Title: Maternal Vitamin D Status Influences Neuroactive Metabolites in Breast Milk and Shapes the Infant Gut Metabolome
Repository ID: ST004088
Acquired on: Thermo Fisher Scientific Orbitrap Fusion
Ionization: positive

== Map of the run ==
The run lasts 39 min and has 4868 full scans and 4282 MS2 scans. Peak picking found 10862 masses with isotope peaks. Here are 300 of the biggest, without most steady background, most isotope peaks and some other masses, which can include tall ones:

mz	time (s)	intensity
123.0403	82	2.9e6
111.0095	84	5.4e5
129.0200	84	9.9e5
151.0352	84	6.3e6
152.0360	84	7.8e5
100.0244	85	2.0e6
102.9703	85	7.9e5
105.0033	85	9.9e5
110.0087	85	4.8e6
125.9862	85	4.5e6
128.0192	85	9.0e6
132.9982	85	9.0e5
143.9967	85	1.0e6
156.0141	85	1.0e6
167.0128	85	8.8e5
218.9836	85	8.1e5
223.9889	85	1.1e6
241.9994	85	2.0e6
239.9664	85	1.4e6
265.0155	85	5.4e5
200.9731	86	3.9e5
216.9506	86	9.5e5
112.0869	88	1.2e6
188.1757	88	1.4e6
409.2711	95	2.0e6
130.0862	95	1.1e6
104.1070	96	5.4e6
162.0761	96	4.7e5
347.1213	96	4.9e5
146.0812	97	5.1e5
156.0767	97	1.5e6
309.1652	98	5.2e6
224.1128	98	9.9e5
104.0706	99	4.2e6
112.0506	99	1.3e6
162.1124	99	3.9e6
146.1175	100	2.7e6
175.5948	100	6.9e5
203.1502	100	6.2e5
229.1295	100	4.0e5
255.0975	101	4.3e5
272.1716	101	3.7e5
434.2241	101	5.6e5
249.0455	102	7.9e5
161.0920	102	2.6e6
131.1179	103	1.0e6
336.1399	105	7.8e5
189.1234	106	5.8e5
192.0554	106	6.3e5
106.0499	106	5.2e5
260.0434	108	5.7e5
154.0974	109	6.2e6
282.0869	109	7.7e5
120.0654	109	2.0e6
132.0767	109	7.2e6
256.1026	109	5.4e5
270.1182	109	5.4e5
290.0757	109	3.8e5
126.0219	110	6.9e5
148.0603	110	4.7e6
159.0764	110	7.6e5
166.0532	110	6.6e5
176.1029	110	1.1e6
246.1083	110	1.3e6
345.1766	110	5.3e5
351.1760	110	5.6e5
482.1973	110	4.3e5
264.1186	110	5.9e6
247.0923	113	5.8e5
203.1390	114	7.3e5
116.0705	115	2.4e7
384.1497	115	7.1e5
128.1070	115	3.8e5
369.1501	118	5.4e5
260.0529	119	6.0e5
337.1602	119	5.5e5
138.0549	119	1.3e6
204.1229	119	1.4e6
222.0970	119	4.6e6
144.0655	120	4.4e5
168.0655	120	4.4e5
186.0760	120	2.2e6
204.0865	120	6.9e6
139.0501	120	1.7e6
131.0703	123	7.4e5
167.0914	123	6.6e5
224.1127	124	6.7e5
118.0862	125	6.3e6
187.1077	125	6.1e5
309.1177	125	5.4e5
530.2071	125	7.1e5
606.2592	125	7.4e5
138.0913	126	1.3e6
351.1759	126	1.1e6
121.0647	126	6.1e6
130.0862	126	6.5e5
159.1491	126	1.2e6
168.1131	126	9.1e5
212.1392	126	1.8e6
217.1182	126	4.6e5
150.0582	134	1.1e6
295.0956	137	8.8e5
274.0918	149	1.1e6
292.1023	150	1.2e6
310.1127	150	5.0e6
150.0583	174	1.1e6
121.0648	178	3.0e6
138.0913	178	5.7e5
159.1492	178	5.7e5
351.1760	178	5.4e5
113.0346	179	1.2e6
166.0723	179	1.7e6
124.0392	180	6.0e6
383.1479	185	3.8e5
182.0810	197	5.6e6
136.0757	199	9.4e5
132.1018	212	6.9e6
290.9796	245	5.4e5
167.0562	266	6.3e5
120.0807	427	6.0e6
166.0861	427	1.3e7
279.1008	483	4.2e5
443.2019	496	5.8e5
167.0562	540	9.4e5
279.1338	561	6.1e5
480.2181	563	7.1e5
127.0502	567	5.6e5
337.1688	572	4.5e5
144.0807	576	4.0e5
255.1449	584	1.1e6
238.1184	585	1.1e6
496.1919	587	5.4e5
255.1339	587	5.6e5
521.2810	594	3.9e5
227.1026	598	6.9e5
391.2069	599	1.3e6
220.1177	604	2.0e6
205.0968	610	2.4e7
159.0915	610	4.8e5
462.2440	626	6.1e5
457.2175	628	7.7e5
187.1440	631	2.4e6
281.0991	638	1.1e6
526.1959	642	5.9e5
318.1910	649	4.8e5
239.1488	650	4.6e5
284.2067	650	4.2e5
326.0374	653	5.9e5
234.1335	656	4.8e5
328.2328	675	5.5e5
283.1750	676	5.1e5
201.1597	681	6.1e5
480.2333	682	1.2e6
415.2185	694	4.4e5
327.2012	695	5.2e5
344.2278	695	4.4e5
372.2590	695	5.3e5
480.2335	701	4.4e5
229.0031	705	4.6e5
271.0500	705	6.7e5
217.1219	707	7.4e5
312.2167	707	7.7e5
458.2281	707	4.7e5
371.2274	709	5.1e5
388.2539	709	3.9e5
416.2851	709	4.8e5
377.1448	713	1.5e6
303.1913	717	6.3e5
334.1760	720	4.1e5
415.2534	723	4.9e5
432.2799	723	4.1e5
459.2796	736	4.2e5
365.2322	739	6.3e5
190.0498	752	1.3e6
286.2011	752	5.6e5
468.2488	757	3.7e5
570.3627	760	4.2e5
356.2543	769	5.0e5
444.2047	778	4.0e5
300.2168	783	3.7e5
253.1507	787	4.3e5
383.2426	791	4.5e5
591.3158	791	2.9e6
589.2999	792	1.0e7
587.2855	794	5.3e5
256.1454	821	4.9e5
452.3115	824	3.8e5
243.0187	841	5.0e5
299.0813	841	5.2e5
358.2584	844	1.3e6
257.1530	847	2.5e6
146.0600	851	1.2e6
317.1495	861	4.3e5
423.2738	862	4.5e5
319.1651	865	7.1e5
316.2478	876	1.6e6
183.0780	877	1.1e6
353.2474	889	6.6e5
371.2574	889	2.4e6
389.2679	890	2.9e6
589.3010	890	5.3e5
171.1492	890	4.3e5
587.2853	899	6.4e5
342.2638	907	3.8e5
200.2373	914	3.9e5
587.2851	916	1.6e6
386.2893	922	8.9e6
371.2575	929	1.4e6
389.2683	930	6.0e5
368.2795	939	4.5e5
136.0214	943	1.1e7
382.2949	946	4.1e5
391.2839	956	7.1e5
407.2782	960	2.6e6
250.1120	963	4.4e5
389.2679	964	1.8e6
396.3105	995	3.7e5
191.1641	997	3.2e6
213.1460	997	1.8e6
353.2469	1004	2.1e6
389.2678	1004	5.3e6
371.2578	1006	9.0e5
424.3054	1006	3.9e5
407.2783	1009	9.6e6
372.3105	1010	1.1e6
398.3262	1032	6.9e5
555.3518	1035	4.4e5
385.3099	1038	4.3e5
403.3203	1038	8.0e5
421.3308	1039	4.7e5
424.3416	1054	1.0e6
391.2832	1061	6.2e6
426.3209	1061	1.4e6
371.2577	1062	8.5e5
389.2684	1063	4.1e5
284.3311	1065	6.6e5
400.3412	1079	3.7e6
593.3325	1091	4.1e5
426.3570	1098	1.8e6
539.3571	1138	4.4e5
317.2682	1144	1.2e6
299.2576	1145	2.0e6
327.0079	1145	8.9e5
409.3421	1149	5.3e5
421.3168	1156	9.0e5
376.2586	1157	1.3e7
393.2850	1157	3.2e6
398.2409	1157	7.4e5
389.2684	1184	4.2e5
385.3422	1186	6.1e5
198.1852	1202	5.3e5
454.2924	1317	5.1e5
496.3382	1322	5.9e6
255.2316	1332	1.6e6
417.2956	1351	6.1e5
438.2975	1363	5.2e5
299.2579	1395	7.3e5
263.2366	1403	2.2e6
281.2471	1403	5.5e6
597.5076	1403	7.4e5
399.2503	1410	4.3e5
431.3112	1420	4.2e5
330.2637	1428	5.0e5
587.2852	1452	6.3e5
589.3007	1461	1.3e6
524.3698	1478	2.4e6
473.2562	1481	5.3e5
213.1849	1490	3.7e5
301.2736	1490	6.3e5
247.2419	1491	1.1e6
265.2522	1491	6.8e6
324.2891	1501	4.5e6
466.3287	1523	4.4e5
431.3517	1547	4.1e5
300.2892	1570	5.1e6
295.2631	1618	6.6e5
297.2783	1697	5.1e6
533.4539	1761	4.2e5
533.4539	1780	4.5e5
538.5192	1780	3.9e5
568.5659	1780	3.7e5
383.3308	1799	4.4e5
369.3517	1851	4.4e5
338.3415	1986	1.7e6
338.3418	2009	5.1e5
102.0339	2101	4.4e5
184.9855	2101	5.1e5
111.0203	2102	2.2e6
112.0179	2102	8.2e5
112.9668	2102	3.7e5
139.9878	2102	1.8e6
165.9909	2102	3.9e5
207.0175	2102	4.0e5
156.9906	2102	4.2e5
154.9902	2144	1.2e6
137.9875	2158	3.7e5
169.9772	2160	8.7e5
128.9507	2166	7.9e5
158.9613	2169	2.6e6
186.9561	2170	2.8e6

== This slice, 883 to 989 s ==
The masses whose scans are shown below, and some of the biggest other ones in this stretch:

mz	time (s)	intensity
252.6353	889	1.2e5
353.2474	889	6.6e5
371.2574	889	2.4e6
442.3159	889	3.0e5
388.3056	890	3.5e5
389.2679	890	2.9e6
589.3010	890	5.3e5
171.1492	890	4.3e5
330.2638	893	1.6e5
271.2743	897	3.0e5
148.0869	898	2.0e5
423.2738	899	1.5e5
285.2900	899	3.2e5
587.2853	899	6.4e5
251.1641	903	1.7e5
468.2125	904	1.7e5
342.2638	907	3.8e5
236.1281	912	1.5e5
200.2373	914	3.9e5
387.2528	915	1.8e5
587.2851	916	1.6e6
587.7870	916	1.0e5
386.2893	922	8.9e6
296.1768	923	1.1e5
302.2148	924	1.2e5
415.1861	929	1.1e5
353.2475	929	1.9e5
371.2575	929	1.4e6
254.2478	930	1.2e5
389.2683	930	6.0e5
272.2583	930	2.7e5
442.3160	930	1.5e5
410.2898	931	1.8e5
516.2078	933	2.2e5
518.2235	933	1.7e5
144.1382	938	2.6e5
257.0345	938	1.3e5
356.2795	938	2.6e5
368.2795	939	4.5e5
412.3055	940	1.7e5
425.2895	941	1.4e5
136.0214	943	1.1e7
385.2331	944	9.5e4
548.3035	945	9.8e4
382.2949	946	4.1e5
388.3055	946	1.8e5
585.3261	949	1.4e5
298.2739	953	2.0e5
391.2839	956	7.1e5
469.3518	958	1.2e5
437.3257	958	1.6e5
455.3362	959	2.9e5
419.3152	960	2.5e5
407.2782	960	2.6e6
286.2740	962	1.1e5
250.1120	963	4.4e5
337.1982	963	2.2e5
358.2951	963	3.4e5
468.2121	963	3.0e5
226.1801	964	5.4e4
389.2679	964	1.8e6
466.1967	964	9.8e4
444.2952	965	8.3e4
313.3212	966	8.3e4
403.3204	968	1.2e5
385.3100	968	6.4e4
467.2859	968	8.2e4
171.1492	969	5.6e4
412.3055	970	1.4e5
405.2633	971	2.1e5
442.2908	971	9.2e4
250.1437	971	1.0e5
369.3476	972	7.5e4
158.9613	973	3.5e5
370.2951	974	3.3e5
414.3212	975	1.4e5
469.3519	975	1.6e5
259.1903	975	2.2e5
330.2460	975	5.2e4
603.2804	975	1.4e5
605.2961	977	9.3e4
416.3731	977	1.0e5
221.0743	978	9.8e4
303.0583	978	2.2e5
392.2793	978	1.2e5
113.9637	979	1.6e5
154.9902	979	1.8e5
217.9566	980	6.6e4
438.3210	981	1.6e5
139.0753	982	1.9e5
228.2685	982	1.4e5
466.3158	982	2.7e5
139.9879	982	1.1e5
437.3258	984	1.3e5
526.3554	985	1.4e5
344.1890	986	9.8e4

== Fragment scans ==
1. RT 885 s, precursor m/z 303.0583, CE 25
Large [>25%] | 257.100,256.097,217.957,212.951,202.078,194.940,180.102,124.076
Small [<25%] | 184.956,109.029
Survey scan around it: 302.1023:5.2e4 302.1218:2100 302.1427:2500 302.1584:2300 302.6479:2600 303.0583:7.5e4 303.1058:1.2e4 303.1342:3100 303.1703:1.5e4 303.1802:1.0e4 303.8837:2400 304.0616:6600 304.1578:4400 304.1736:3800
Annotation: Likely inorganic or metal-containing ion. This scan alone may not settle the call. Estimated probability 0.78.

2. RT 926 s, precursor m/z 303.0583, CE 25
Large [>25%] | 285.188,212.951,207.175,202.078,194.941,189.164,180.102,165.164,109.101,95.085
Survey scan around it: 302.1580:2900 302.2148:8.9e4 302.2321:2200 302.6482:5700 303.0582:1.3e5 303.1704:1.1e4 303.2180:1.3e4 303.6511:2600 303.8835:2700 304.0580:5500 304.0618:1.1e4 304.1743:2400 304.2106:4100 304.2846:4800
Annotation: Likely inorganic or metal-containing ion. This scan alone may not settle the call. Estimated probability 0.78.

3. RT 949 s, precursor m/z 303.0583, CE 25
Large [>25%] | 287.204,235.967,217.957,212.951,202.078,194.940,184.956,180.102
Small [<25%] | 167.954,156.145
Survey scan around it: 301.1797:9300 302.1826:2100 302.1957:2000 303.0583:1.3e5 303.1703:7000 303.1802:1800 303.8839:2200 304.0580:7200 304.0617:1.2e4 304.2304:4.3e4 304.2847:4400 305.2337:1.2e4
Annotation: Likely inorganic or metal-containing ion. Estimated probability 0.80.

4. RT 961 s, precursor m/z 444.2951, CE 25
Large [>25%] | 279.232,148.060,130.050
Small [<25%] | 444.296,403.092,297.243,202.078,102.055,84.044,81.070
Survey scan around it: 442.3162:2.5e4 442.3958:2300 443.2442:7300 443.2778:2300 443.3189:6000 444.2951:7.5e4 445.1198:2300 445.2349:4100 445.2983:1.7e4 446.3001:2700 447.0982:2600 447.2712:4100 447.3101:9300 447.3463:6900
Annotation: Tentatively 2-(17-carboxyheptadecanoylamino)pentanedioic acid, O=C(O)CCCCCCCCCCCCCCCCC(=O)NC(CCC(=O)O)C(=O)O or a related isomer (C23H41NO7, [M+H]+). Estimated probability 0.52. Likely class: Carboxylic acids and derivatives.
Peak formulas, by exact mass:
- 444.296: C23H42NO7+ precursor
- 297.243: C18H33O3+
- 279.232: C18H31O2+
- 148.060: C5H10NO4+
- 130.050: C5H8NO3+
- 102.055: C4H8NO2+
- 84.044: C4H6NO+
- 81.070: C6H9+
Candidates for C23H41NO7 [M+H]+, with the chance of each:
- 2-(17-carboxyheptadecanoylamino)pentanedioic acid, O=C(O)CCCCCCCCCCCCCCCCC(=O)NC(CCC(=O)O)C(=O)O, p=0.17
- O=C(O)CCC(NC(=O)CCCCCCCC1OC1CCCCCCCCO)C(=O)O (in silico), p=0.05
- CCCCCCC(O)CC1OC1CCCCCCCC(=O)NC(CCC(=O)O)C(=O)O (in silico), p=0.04
- not listed, p=0.74

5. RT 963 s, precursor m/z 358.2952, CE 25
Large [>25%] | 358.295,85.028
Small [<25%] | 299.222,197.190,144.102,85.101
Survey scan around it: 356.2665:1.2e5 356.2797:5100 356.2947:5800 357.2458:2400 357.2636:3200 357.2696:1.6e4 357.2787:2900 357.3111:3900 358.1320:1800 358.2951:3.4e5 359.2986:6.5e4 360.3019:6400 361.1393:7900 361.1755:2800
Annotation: Level 3: CAR 13:0 | C20H39NO4 | [M+H]+. The spectrum gives chain length, not branching or attachment site.
Peak formulas, by exact mass:
- 358.295: C20H40NO4+ precursor
- 299.222: C17H31O4+ (loss of C3H9N)
- 197.190: C13H25O+
- 85.028: C4H5O2+

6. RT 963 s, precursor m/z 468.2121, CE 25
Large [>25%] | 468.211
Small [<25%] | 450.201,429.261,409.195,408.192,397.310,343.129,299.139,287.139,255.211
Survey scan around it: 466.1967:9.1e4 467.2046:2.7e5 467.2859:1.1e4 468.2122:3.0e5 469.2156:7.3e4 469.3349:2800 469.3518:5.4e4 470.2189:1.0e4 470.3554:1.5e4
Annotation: Best ion formula, uncertain: C25H30N3O6+. Estimated probability 0.55.
Peak formulas, by exact mass:
- 468.211: C25H30N3O6+ precursor
- 450.201: C25H28N3O5+ (loss of H2O)
- 408.192: C23H26N3O4+ (loss of C2H4O2)
- 343.129: C18H19N2O5+
- 299.139: C17H19N2O3+
- 287.139: C16H19N2O3+
- 255.211: C19H27+

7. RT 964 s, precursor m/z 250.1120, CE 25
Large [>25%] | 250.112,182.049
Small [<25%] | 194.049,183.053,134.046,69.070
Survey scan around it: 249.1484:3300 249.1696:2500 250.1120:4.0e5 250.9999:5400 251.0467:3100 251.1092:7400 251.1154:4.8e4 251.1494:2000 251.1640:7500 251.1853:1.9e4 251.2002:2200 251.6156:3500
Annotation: [M+H]+ of C11H15N5S; best candidate, uncertain: N-(3-methylbut-2-enyl)-2-methylsulfanyl-7H-purin-6-amine, CSc1nc(NCC=C(C)C)c2[nH]cnc2n1. Estimated probability 0.62.
Peak formulas, by exact mass:
- 250.112: C11H16N5S+ precursor
- 194.049: C7H8N5S+ (loss of C4H8)
- 182.049: C6H8N5S+ (loss of C5H8)
- 134.046: C5H4N5+
- 69.070: C5H9+
Candidates for C11H15N5S [M+H]+, with the chance of each:
- N-(3-methylbut-2-enyl)-2-methylsulfanyl-7H-purin-6-amine, CSc1nc(NCC=C(C)C)c2[nH]cnc2n1, p=0.62
- not listed, p=0.38

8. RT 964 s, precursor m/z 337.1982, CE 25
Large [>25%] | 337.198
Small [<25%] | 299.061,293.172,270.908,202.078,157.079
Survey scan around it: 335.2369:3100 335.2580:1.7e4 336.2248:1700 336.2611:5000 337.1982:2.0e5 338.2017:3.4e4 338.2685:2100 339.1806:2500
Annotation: Best ion formula, uncertain: C15H25N6O3+. This scan alone may not settle the call.

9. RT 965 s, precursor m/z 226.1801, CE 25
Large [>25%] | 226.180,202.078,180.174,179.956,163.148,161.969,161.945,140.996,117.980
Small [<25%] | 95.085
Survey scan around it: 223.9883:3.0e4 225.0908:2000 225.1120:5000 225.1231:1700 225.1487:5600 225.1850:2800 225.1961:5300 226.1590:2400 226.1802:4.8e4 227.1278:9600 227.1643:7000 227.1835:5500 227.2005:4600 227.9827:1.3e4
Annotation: Best ion formula, uncertain: C13H24NO2+. Much of the strong signal is not assigned to this ion.

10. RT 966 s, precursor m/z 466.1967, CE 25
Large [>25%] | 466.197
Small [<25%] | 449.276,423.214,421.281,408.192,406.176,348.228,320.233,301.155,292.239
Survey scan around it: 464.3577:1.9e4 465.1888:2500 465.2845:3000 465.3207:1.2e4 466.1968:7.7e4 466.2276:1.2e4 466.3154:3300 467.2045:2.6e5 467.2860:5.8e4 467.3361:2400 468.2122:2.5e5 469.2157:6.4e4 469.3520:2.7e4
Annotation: Losses from the precursor: C2H4O2 to 406.176.

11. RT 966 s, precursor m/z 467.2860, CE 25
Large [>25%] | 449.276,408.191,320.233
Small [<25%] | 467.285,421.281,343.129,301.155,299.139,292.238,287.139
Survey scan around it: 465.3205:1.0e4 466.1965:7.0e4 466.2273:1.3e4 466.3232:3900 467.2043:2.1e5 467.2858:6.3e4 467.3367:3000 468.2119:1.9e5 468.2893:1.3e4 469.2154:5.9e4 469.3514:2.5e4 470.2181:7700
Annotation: Losses from the precursor: H2O to 449.276. The spectrum may be mixed.

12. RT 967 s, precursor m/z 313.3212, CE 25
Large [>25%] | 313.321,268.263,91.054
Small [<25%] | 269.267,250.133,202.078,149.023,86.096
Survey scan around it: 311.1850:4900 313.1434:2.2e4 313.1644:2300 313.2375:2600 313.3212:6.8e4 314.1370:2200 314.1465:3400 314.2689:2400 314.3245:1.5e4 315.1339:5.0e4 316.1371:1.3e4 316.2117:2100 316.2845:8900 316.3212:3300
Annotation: C19H41N2O+; most likely C19H40N2O as [M+H]+. No structure assigned. Estimated probability 0.83.
Peak formulas, by exact mass:
- 313.321: C19H41N2O+ precursor
- 268.263: C17H34NO+ (loss of C2H7N)
- 91.054: C7H7+
- 86.096: C5H12N+
Candidates for C19H40N2O [M+H]+, with the chance of each:
- N-[3-(dimethylamino)propyl]tetradecanamide, CCCCCCCCCCCCCC(=O)NCCCN(C)C, p=0.49
- not listed, p=0.51

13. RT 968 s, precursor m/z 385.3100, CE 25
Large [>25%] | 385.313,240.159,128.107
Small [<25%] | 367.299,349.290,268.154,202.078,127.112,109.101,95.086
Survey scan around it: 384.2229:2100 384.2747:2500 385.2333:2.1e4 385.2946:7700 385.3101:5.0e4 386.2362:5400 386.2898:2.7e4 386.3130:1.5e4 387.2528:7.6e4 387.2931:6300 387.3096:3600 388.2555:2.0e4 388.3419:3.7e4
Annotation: Losses from the precursor: H2O to 367.299, 2 H2O to 349.290. Small ions: 128.107 C7H14NO+, 127.112 C8H15O+, 109.101 C8H13+, 95.086 C7H11+.

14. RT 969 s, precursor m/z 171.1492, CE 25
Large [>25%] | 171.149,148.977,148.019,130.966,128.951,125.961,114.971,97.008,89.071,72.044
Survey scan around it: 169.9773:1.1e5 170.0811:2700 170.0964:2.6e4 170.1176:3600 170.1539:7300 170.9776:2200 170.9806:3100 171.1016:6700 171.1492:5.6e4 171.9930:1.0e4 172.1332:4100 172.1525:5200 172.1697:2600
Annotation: Best ion formula, uncertain: C9H19N2O+. Much of the strong signal is not assigned to this ion.

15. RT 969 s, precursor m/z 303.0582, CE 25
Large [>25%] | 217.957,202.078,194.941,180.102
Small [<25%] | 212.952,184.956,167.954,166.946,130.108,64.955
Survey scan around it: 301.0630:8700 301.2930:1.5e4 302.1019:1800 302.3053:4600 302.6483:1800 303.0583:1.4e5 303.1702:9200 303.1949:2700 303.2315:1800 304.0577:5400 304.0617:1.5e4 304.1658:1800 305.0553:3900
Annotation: Likely inorganic or metal-containing ion. Estimated probability 0.80.

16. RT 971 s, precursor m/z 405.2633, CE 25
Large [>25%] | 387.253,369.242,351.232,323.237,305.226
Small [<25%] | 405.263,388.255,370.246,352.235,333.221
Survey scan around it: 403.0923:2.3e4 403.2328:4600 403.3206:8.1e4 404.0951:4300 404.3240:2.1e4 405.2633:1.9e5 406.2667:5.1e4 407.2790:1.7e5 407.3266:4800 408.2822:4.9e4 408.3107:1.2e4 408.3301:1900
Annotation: Level 2: 3a-7,12-diketo-cholanic-acid | C24H36O5 | [M+H]+ | CC(CCC(=O)O)C1CCC2C3C(=O)CC4CC(O)CCC4(C)C3CC(=O)C12C. Belongs to Steroids and steroid derivatives.
Peak formulas, by exact mass:
- 405.263: C24H37O5+ precursor
- 387.253: C24H35O4+ (loss of H2O)
- 369.242: C24H33O3+ (loss of 2 H2O)
- 351.232: C24H31O2+ (loss of 3 H2O)
- 333.221: C24H29O+
- 323.237: C23H31O+
- 305.226: C23H29+

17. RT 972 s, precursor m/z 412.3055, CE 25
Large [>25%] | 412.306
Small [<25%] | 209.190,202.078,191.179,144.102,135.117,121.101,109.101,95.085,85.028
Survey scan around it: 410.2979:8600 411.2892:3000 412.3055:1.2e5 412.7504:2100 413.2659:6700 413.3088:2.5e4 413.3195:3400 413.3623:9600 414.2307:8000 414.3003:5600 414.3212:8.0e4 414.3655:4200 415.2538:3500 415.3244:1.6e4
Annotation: Lipid: CAR 16:2;O (C23H41NO5, [M+H]+).
Peak formulas, by exact mass:
- 412.306: C23H42NO5+ precursor
- 209.190: C14H25O+
- 191.179: C14H23+
- 144.102: C7H14NO2+
- 135.117: C10H15+
- 121.101: C9H13+
- 109.101: C8H13+
- 95.085: C7H11+
- 85.028: C4H5O2+

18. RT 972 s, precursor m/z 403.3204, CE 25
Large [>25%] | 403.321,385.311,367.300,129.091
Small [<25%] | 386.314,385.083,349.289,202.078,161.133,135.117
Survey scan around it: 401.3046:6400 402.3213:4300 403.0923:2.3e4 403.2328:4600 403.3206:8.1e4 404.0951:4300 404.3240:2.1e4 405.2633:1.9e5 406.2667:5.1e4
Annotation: Tentatively CC(CCC(O)CCO)C1CCC2C3C(O)CC4CC(O)CCC4(C)C3CC(O)C12C or a related isomer (C26H46O5, [M+H-2H2O]+). Estimated probability 0.63. Likely class: Steroids and steroid derivatives.
Peak formulas, by exact mass:
- 403.321: C26H43O3+ precursor
- 385.311: C26H41O2+ (loss of H2O)
- 367.300: C26H39O+ (loss of 2 H2O)
- 349.289: C26H37+ (loss of 3 H2O)
- 161.133: C12H17+
- 135.117: C10H15+
- 129.091: C7H13O2+

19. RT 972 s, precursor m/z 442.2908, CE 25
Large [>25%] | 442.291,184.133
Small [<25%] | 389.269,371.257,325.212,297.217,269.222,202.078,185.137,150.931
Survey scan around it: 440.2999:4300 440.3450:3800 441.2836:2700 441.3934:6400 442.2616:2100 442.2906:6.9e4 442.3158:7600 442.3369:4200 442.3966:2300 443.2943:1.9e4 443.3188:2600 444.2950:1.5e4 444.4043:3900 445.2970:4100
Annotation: Best ion formula, uncertain: C22H40N3O6+. Estimated probability 0.55. Likely class: Carboxylic acids and derivatives.
Peak formulas, by exact mass:
- 442.291: C22H40N3O6+ precursor
- 325.212: C17H29N2O4+
- 184.133: C10H18NO2+

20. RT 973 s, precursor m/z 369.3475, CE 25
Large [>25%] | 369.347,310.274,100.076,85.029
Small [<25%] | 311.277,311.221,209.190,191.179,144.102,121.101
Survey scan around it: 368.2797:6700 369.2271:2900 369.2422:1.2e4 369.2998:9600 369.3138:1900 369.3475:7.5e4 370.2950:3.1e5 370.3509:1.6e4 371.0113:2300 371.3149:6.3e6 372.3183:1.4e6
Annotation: Composition C22H45N2O2+; not identified further. Estimated probability 0.93.
Peak formulas, by exact mass:
- 369.347: C22H45N2O2+ precursor
- 310.274: C19H36NO2+ (loss of C3H9N)
- 209.190: C14H25O+
- 191.179: C14H23+
- 144.102: C7H14NO2+
- 121.101: C9H13+
- 100.076: C5H10NO+
- 85.029: C4H5O2+

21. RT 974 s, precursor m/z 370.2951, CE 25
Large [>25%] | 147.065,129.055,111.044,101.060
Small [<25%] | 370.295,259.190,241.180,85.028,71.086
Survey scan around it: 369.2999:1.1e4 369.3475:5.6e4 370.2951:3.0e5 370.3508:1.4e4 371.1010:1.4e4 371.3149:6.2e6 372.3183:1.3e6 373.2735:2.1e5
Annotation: Composition C21H40NO4+; not identified further. Estimated probability 0.94. Likely class: Fatty Acyls.
Peak formulas, by exact mass:
- 370.295: C21H40NO4+ precursor
- 259.190: C14H27O4+
- 147.065: C6H11O4+
- 129.055: C6H9O3+
- 111.044: C6H7O2+
- 101.060: C5H9O2+
- 85.028: C4H5O2+
- 71.086: C5H11+

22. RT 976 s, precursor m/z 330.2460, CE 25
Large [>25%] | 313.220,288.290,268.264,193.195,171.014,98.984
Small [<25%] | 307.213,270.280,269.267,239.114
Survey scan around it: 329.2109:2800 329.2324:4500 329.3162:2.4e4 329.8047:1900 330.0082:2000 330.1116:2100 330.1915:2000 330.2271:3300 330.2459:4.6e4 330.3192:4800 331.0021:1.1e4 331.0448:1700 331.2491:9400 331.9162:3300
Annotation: Losses from the precursor: NH3 to 313.220. Formula candidates: C18H36NO2S+ 0.15.

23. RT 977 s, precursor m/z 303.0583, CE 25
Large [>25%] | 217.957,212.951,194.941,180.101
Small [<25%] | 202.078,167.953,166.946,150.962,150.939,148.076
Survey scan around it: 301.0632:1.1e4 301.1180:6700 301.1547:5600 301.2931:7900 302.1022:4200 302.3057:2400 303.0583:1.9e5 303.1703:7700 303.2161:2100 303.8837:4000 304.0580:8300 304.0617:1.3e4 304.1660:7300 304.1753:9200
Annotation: Likely inorganic or metal-containing ion. Estimated probability 0.80.

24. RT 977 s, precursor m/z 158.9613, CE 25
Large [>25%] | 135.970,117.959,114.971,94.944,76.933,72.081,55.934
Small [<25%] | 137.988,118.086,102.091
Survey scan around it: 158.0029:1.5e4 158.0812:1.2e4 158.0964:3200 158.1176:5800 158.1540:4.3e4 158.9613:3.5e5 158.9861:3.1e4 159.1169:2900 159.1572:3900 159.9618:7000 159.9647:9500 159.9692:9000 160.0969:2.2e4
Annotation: Likely salt cluster ion. Estimated probability 0.80.

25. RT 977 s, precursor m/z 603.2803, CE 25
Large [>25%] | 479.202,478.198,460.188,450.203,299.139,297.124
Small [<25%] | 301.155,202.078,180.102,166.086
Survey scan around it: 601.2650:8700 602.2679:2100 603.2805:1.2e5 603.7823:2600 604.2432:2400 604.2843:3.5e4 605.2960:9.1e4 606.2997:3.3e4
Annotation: Small ions: 166.086 C9H12NO2+.

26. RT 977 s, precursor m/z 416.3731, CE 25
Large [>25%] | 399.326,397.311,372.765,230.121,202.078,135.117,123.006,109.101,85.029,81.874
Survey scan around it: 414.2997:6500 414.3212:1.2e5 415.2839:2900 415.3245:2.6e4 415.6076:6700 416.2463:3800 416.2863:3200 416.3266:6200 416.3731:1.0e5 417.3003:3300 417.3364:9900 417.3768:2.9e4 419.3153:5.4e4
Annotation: Best ion formula, uncertain: C24H50NO4+.

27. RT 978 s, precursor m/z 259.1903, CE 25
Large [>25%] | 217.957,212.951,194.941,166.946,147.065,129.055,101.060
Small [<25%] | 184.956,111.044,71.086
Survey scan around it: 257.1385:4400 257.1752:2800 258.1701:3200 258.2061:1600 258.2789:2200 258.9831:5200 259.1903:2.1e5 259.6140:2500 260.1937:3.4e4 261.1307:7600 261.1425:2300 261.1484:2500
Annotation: C14H27O4+; most likely C14H26O4 as [M+H]+. No structure assigned. Much of the strong signal is not assigned to this ion.

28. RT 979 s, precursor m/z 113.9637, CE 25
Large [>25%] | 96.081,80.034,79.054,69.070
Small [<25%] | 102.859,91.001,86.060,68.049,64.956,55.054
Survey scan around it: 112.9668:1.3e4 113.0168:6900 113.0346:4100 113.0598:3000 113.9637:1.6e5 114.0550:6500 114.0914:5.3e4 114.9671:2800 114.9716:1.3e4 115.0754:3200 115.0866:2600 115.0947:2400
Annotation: Not annotated.

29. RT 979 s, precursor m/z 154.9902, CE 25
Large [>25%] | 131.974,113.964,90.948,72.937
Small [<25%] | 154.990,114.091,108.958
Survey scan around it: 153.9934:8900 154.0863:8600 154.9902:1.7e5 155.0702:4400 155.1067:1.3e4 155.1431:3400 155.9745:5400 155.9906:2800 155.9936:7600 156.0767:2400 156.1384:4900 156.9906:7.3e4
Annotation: Likely inorganic or metal-containing ion. Estimated probability 0.80.

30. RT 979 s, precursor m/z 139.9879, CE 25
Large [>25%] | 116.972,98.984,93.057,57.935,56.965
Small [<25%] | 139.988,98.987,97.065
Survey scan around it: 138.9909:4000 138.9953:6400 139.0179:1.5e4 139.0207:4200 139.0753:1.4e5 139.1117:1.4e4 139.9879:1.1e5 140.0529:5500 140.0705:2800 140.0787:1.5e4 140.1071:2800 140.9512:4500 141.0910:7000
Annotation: Likely inorganic or metal-containing ion. Estimated probability 0.80.

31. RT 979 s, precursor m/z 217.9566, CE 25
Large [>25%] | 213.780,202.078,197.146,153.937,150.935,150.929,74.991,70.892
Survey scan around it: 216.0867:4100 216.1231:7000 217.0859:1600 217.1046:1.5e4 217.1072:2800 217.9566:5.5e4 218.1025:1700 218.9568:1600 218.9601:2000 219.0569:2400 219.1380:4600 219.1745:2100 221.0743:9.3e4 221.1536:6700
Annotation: Likely inorganic or metal-containing ion. Estimated probability 0.65.

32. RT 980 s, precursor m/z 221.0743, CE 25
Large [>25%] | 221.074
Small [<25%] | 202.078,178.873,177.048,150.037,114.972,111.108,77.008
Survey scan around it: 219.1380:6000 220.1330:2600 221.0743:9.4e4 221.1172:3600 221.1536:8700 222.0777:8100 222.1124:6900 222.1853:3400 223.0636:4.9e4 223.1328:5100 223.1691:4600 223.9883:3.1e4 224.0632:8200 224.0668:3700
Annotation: [M+H]+ of C11H12N2OS; best candidate, uncertain: 2-(4-Morpholinyl)benzothiazole, c1ccc2sc(N3CCOCC3)nc2c1. Estimated probability 0.59. Likely class: Benzothiazoles.
Peak formulas, by exact mass:
- 221.074: C11H13N2OS+ precursor
- 177.048: C9H9N2S+ (loss of C2H4O)
- 150.037: C8H8NS+ (loss of C3H5NO)
Candidates for C11H12N2OS [M+H]+, with the chance of each:
- 2-(4-Morpholinyl)benzothiazole, c1ccc2sc(N3CCOCC3)nc2c1, p=0.59
- not listed, p=0.41

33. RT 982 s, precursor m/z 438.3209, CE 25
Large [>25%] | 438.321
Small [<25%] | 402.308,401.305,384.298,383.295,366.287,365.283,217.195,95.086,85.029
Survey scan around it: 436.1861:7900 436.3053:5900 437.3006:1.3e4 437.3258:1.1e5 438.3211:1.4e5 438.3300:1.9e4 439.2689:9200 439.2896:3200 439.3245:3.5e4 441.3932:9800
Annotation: Lipid: CAR 18:3;O (C25H43NO5, [M+H]+). Only the carbons, unsaturation and extra oxygens of the chain are known.
Peak formulas, by exact mass:
- 438.321: C25H44NO5+ precursor
- 217.195: C16H25+
- 95.086: C7H11+
- 85.029: C4H5O2+

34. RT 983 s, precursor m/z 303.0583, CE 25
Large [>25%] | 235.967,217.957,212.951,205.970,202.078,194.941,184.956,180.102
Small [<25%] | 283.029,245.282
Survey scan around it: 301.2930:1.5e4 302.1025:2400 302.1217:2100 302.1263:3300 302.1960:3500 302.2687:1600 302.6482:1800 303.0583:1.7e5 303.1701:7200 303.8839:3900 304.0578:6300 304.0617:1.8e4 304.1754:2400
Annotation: Likely inorganic or metal-containing ion. Estimated probability 0.80.

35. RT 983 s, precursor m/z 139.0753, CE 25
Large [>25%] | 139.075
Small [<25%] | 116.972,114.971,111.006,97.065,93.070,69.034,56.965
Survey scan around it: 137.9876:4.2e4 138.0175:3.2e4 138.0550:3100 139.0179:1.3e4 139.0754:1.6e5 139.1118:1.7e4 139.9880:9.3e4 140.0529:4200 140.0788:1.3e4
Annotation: Best ion formula, uncertain: C8H11O2+.

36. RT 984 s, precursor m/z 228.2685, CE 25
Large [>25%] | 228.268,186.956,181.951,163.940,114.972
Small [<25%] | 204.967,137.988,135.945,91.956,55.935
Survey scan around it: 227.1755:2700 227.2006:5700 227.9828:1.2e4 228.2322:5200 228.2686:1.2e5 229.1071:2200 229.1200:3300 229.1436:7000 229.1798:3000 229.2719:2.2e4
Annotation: Unassigned.

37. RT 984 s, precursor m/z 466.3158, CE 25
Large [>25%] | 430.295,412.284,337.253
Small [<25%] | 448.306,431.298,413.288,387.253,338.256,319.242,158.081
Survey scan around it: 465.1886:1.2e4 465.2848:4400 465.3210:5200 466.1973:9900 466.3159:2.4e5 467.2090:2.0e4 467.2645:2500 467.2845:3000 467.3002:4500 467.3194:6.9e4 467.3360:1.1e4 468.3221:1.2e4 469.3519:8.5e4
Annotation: Level 3: C26H43NO6 | [M+H]+ | glycocholic acid or isomer | CC(CCC(=O)NCC(=O)O)C1CCC2C3C(O)CC4CC(O)CCC4(C)C3CC(O)C12C. Class: Lipids and lipid-like molecules > Steroids and steroid derivatives.
Peak formulas, by exact mass:
- 448.306: C26H42NO5+ (loss of H2O)
- 430.295: C26H40NO4+ (loss of 2 H2O)
- 412.284: C26H38NO3+ (loss of 3 H2O)
- 337.253: C24H33O+
- 319.242: C24H31+
- 158.081: C7H12NO3+

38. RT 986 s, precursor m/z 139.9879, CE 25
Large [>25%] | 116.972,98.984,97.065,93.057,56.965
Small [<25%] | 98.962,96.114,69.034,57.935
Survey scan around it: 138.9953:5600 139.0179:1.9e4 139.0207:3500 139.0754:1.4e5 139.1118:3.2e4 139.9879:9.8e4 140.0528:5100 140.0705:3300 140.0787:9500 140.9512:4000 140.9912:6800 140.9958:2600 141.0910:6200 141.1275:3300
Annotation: Likely inorganic or metal-containing ion. Estimated probability 0.80.

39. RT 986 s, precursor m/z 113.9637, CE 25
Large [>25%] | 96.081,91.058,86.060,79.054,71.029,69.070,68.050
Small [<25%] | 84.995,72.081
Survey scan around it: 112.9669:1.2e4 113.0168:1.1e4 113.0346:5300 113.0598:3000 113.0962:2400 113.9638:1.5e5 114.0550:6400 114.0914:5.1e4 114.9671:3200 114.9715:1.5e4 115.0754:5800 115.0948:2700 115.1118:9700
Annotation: Unassigned.

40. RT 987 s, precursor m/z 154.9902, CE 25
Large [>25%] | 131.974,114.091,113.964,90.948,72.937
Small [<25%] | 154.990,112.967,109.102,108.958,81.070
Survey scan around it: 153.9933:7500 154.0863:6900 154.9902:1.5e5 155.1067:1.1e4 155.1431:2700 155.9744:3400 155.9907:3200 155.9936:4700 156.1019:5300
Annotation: Likely inorganic or metal-containing ion. Estimated probability 0.80.

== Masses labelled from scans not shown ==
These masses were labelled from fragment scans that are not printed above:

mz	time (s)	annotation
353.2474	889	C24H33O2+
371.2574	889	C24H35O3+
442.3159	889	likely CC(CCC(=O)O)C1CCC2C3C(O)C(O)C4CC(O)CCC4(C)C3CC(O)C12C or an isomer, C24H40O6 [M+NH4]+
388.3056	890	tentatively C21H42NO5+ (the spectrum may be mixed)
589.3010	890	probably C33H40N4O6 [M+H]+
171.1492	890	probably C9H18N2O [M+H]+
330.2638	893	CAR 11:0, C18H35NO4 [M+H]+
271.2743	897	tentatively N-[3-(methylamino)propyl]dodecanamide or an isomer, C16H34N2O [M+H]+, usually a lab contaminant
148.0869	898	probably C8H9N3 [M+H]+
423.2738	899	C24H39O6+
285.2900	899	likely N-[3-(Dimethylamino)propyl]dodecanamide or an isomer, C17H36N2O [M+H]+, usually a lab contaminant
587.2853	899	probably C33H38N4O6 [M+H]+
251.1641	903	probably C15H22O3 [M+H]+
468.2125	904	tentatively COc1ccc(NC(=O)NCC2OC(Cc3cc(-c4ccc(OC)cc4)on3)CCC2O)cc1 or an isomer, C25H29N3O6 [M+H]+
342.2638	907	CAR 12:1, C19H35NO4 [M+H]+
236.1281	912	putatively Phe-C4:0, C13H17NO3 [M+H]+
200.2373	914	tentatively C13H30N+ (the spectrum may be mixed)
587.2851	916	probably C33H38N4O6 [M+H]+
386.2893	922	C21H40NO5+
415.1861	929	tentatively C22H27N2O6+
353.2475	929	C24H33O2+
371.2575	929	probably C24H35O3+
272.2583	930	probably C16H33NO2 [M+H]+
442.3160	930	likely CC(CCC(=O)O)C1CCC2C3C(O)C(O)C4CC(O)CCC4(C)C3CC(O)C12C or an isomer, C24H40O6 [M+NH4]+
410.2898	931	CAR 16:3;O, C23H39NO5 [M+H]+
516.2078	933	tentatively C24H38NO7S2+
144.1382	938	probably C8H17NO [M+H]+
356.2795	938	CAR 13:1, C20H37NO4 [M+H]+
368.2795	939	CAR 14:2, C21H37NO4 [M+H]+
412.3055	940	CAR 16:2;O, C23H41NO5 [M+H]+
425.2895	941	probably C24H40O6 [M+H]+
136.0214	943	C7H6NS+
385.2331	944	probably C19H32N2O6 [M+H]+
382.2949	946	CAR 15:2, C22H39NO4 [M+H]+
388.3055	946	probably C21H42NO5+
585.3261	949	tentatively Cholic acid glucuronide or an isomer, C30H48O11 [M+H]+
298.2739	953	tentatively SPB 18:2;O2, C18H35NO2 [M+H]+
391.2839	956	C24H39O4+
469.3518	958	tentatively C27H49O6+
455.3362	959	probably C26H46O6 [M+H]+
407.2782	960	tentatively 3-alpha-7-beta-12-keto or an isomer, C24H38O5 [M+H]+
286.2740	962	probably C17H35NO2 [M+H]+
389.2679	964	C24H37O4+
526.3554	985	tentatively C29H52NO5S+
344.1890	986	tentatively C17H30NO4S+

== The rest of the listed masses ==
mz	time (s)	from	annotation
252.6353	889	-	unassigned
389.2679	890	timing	probably [M+H-2H2O]+ of the molecule that gives 442.3159 (C24H40O6)
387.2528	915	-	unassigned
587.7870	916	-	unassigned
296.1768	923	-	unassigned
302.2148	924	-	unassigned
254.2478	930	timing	probably [M+H-H2O]+ of the molecule that gives 272.2583 (C16H33NO2)
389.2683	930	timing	probably [M+H-2H2O]+ of the molecule that gives 442.3160 (C24H40O6)
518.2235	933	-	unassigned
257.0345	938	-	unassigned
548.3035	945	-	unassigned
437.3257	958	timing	probably [M+H-H2O]+ of the molecule that gives 455.3362 (C26H46O6)
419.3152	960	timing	probably [M+H-2H2O]+ of the molecule that gives 455.3362 (C26H46O6)
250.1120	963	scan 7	tentatively N-(3-methylbut-2-enyl)-2-methylsulfanyl-7H-purin-6-amine, C11H15N5S [M+H]+
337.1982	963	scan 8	tentatively C15H25N6O3+
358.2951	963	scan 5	CAR 13:0, C20H39NO4 [M+H]+
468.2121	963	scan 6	tentatively C25H30N3O6+
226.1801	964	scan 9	tentatively C13H24NO2+ (the spectrum may be mixed)
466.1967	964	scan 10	unassigned
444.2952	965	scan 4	tentatively 2-(17-carboxyheptadecanoylamino)pentanedioic acid or an isomer, C23H41NO7 [M+H]+
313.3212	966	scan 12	probably C19H40N2O [M+H]+
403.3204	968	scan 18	tentatively CC(CCC(O)CCO)C1CCC2C3C(O)CC4CC(O)CCC4(C)C3CC(O)C12C or an isomer, C26H46O5 [M+H-2H2O]+
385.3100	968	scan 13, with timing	probably an in-source fragment of the molecule that gives 403.3204 (C26H46O5)
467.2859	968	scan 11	unassigned
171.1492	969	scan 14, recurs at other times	tentatively C9H19N2O+ (the spectrum may be mixed) (perhaps background, or a peak's tail)
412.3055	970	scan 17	CAR 16:2;O, C23H41NO5 [M+H]+
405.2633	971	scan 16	putatively 3a-7,12-diketo-cholanic-acid, C24H36O5 [M+H]+
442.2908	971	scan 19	tentatively C22H40N3O6+
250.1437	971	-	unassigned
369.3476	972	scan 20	C22H45N2O2+
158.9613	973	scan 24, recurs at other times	probably a salt cluster ion (perhaps background, or a peak's tail)
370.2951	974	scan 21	C21H40NO4+
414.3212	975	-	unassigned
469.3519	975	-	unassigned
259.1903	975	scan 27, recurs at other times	probably C14H26O4 [M+H]+ (the spectrum may be mixed) (perhaps background, or a peak's tail)
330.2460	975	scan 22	unassigned
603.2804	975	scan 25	unassigned
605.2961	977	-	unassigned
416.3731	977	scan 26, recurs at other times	tentatively C24H50NO4+ (perhaps background, or a peak's tail)
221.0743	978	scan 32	tentatively 2-(4-Morpholinyl)benzothiazole, C11H12N2OS [M+H]+, usually a lab contaminant
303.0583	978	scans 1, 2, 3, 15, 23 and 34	probably an inorganic or metal-containing ion
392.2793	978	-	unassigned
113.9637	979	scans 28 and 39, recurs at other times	unassigned (perhaps background, or a peak's tail)
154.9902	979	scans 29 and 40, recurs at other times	probably an inorganic or metal-containing ion (perhaps background, or a peak's tail)
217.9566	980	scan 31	probably an inorganic or metal-containing ion
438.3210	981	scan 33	CAR 18:3;O, C25H43NO5 [M+H]+
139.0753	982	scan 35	tentatively C8H11O2+
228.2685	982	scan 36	unassigned
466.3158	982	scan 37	tentatively glycocholic acid or an isomer, C26H43NO6 [M+H]+
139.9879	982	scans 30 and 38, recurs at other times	probably an inorganic or metal-containing ion (perhaps background, or a peak's tail)
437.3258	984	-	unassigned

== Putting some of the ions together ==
- At 889 s, 2 masses probably come from one molecule, likely CC(CCC(=O)O)C1CCC2C3C(O)C(O)C4CC(O)CCC4(C)C3CC(O)C12C or an isomer (C24H40O6): 442.3159 [M+NH4]+ and 389.2679 [M+H-2H2O]+.
- At 930 s, 2 masses probably come from one molecule, likely CC(CCC(=O)O)C1CCC2C3C(O)C(O)C4CC(O)CCC4(C)C3CC(O)C12C or an isomer (C24H40O6): 442.3160 [M+NH4]+ and 389.2683 [M+H-2H2O]+.
- At 930 s, 2 masses probably come from one molecule, C16H33NO2: 272.2583 [M+H]+ and 254.2478 [M+H-H2O]+.
- At 959 s, 3 masses probably come from one molecule, C26H46O6: 455.3362 [M+H]+, 437.3257 [M+H-H2O]+ and 419.3152 [M+H-2H2O]+.
- At 968 s, 2 masses probably come from one molecule, tentatively CC(CCC(O)CCO)C1CCC2C3C(O)CC4CC(O)CCC4(C)C3CC(O)C12C or an isomer (C26H46O5): 403.3204 [M+H-2H2O]+ and 385.3100 fragment.